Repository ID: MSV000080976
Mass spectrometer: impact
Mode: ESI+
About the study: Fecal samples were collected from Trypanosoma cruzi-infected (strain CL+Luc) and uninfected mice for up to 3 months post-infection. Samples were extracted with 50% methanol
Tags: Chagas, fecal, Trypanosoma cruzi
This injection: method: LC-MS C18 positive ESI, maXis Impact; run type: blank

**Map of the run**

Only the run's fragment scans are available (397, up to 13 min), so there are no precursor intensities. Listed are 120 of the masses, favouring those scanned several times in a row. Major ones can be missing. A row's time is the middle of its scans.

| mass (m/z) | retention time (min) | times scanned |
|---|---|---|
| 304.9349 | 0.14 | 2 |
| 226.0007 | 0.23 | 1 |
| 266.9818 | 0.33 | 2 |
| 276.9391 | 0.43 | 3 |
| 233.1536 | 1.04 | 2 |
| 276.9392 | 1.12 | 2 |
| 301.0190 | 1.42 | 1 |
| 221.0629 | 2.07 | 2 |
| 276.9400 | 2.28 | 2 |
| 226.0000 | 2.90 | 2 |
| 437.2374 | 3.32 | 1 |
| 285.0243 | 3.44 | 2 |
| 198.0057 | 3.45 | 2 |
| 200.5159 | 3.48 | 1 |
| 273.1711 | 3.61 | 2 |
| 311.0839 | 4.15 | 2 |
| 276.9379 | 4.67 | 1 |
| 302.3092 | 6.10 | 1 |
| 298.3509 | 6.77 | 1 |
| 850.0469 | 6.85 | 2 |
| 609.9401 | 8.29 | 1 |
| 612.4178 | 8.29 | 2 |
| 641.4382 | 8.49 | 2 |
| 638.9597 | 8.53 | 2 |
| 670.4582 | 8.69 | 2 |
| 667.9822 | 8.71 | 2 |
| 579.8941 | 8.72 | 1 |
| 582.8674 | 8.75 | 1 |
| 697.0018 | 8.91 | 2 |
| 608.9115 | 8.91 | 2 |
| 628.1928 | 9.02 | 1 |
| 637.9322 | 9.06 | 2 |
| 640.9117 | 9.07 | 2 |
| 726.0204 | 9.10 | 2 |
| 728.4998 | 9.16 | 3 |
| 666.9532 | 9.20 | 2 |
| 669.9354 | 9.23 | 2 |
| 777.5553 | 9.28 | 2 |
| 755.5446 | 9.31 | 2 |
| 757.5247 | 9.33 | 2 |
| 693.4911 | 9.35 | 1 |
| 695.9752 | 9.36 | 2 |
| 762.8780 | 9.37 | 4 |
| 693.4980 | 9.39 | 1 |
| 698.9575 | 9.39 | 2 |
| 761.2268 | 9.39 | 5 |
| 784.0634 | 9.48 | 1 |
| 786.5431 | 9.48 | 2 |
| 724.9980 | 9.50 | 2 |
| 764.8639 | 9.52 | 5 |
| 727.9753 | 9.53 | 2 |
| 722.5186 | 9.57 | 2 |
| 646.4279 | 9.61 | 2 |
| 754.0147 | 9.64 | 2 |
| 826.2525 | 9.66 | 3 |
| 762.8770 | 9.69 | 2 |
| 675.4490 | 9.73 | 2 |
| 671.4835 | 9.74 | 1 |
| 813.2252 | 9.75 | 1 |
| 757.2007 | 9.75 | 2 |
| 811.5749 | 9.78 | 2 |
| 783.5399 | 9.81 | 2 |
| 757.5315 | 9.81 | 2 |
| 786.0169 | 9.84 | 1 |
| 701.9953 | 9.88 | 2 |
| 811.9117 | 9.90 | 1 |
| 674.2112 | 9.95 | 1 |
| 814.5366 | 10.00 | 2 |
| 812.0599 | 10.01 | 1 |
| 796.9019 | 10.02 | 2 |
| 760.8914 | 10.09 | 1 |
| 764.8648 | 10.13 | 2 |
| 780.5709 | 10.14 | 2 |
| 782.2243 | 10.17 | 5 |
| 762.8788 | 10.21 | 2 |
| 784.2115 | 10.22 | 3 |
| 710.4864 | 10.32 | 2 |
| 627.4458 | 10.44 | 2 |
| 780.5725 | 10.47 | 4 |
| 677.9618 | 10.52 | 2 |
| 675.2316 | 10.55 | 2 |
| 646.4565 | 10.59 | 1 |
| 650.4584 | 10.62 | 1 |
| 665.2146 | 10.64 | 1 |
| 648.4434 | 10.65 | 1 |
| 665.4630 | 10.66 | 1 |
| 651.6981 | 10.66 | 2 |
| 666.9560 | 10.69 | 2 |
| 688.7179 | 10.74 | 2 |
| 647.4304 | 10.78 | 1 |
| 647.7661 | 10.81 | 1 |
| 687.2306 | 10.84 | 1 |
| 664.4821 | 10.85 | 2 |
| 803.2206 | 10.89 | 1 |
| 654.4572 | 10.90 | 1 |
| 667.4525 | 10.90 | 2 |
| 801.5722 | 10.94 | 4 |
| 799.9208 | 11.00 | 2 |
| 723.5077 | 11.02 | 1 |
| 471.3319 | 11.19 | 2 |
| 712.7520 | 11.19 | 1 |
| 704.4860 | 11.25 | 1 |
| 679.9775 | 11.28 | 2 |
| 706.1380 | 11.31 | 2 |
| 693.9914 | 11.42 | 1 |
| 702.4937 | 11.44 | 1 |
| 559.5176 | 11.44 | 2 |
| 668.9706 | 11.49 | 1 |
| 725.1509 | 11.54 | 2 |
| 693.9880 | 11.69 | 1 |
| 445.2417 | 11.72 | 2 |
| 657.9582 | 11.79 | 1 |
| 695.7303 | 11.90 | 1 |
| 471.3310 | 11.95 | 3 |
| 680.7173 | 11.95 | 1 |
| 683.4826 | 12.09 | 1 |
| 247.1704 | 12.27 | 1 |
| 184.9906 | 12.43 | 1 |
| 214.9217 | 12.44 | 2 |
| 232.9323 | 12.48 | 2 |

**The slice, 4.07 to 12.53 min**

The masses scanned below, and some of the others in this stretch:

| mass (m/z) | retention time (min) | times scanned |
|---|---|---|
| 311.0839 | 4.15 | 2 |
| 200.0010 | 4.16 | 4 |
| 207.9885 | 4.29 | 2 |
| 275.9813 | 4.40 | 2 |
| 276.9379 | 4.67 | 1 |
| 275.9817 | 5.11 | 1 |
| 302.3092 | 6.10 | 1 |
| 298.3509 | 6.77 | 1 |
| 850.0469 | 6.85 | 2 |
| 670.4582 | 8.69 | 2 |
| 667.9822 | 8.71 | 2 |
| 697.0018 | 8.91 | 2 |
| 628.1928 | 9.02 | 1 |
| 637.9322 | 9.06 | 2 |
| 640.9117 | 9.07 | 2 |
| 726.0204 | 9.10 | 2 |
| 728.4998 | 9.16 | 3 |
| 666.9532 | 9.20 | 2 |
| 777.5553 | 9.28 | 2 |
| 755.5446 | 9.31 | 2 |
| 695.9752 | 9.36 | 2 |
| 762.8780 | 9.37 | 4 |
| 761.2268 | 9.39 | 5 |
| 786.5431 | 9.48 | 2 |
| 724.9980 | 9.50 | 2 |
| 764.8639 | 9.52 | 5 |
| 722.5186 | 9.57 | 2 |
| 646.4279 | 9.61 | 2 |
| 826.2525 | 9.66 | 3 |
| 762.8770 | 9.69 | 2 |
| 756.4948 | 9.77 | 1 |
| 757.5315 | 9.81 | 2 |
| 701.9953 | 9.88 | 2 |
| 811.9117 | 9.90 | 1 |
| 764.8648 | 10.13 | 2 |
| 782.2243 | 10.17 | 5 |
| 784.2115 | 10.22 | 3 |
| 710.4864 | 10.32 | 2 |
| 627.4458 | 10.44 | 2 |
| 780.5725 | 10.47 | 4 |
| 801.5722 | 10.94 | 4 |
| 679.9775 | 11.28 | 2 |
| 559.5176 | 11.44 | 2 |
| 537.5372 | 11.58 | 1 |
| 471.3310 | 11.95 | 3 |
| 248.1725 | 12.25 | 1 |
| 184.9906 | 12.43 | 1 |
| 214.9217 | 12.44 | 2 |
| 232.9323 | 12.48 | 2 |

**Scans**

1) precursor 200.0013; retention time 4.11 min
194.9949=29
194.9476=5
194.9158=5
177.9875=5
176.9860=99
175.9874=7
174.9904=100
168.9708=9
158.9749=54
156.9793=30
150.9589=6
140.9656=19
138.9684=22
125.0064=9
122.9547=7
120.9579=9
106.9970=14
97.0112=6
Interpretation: Reads as inorganic or metal-containing ion.

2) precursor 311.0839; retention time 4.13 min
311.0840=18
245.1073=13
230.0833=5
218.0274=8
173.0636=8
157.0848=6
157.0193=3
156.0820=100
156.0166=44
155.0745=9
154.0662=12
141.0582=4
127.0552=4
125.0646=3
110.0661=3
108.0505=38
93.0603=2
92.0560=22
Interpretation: Tentatively Sulfadimethoxine, COc1cc(NS(=O)(=O)c2ccc(N)cc2)nc(OC)n1 (C12H14N4O4S, [M+H]+). Class: Benzene and substituted derivatives.
Structure candidates for C12H14N4O4S [M+H]+, most likely first:
- Sulfadimethoxine, COc1cc(NS(=O)(=O)c2ccc(N)cc2)nc(OC)n1: 63%
- Sulfadoxine, COc1ncnc(NS(=O)(=O)c2ccc(N)cc2)c1OC: 16%
- sulphamoprine, COc1cc(OC)nc(NS(=O)(=O)c2ccc(N)cc2)n1: 14%
- not listed: 7%
Assigned peaks:
- 127.0552: C10H7+
- 156.0820: C11H10N+
- 173.0636: C8H13O2S+
- 218.0274: C11H8NO2S+ (CH7N3O2 lost)
- 311.0840: C12H15N4O4S+ (precursor)

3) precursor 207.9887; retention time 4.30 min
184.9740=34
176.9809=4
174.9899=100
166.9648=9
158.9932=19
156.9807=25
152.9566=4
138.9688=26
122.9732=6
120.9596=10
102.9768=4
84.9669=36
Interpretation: Reads as inorganic or metal-containing ion.

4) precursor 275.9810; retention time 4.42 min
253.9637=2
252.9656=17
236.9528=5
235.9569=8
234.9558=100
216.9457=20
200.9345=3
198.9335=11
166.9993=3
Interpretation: Reads as inorganic or metal-containing ion.

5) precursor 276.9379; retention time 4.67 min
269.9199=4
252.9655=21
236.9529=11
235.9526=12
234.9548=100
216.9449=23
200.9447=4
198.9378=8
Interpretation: Reads as inorganic or metal-containing ion.

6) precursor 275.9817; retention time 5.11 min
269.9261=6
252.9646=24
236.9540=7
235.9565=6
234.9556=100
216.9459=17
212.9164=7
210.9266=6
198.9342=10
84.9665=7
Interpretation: Reads as inorganic or metal-containing ion.

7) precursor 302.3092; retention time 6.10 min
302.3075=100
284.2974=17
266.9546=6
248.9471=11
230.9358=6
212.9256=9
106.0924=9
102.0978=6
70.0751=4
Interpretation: Tentative composition C18H40NO2+. This scan alone may not settle the call.

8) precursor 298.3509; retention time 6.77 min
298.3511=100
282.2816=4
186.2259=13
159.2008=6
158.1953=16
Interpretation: Tentative composition C20H44N+. This scan alone may not settle the call.

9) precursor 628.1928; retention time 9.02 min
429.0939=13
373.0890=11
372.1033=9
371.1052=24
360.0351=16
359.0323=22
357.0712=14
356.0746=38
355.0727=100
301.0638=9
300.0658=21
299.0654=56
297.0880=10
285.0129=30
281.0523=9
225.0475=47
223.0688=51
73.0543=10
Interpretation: Reads as siloxane background ion.

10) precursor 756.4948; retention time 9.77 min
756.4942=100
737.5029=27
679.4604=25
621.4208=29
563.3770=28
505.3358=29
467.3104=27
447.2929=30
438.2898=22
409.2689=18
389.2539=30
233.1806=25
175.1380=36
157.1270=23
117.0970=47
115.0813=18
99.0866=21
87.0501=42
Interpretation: Tentative composition C40H70NO12+. This scan alone may not settle the call.
Assigned peaks:
- 389.2539: C20H37O7+
- 438.2898: C24H40NO6+
- 505.3358: C26H49O9+
- 679.4604: C35H67O12+ (C5H3N lost)
- 756.4942: C40H70NO12+ (precursor)

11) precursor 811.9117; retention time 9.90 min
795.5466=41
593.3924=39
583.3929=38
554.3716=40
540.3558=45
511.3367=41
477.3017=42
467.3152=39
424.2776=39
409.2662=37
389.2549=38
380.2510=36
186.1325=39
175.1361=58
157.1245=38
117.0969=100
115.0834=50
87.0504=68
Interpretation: Small ions: 157.1245 C9H17O2+.

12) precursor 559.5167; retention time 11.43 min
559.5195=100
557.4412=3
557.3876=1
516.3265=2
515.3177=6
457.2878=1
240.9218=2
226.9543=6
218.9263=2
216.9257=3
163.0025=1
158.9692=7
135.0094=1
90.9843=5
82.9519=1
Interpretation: Reads as inorganic or metal-containing ion.

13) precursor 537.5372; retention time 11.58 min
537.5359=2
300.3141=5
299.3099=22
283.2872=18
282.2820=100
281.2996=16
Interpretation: Tentatively N-[2-(hexadecanoylamino)ethyl]hexadecanamide, CCCCCCCCCCCCCCCC(=O)NCCNC(=O)CCCCCCCCCCCCCCC or a related isomer (C34H68N2O2, [M+H]+). Class: Fatty Acyls.
Assigned peaks:
- 282.2820: C18H36NO+
- 299.3099: C18H39N2O+
- 537.5359: C34H69N2O2+ (precursor)

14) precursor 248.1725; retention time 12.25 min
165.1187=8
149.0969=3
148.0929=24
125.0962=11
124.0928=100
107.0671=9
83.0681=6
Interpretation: Tentative composition C12H19N6+. What was isolated is the M+1 isotope of that ion.

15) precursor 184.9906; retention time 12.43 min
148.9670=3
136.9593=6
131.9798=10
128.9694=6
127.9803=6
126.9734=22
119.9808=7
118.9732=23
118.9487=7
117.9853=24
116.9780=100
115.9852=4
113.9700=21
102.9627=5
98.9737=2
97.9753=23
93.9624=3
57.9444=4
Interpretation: Reads as inorganic or metal-containing ion.

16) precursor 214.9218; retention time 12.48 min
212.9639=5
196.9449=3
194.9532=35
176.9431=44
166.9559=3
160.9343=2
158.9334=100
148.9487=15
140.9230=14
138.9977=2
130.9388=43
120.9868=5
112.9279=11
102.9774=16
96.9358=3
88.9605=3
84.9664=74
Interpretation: Reads as inorganic or metal-containing ion.

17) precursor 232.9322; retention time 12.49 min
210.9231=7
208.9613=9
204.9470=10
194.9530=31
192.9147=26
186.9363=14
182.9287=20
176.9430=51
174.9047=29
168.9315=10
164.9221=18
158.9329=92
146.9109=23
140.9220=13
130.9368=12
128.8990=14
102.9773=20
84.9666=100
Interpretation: Reads as inorganic or metal-containing ion.

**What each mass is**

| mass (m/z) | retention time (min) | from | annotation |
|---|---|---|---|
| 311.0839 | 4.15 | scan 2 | tentatively Sulfadimethoxine, C12H14N4O4S [M+H]+, often an added standard |
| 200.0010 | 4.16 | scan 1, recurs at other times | probably an inorganic or metal-containing ion (perhaps background, or a peak's tail) |
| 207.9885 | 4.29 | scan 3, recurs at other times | probably an inorganic or metal-containing ion (perhaps background, or a peak's tail) |
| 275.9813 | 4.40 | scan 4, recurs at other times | probably an inorganic or metal-containing ion (perhaps background, or a peak's tail) |
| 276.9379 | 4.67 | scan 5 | probably an inorganic or metal-containing ion |
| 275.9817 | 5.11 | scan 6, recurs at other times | probably an inorganic or metal-containing ion (perhaps background, or a peak's tail) |
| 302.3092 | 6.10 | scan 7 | tentatively C18H40NO2+ |
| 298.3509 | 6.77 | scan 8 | tentatively C20H44N+ |
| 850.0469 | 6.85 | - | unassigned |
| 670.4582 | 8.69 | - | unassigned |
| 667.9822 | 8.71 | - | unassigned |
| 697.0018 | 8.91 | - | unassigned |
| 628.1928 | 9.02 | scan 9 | probably a siloxane background ion |
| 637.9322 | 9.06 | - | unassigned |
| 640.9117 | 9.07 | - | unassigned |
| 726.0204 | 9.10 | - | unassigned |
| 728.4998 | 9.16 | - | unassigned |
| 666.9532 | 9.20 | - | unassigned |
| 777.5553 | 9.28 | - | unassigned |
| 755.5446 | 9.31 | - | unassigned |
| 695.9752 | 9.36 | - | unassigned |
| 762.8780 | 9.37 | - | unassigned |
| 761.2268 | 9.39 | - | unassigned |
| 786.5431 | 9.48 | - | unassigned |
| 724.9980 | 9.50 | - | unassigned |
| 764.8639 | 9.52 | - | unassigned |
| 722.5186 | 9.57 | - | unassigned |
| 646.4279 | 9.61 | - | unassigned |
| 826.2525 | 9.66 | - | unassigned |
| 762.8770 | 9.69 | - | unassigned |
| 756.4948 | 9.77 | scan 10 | tentatively C40H70NO12+ |
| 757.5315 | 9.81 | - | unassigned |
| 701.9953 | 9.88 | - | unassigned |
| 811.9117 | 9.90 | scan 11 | unassigned |
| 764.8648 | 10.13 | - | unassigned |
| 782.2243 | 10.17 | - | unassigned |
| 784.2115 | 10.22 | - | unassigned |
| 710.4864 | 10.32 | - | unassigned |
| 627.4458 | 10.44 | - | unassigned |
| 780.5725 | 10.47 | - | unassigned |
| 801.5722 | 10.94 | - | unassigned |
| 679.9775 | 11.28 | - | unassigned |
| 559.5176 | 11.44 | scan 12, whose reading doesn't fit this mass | unassigned |
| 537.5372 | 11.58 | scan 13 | tentatively N-[2-(hexadecanoylamino)ethyl]hexadecanamide or an isomer, C34H68N2O2 [M+H]+, usually a lab contaminant |
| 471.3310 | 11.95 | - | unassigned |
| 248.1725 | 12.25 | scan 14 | perhaps an isotope peak of C12H19N6+ |
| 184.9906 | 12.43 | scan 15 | probably an inorganic or metal-containing ion |
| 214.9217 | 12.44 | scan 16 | probably an inorganic or metal-containing ion |
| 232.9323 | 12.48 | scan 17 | probably an inorganic or metal-containing ion |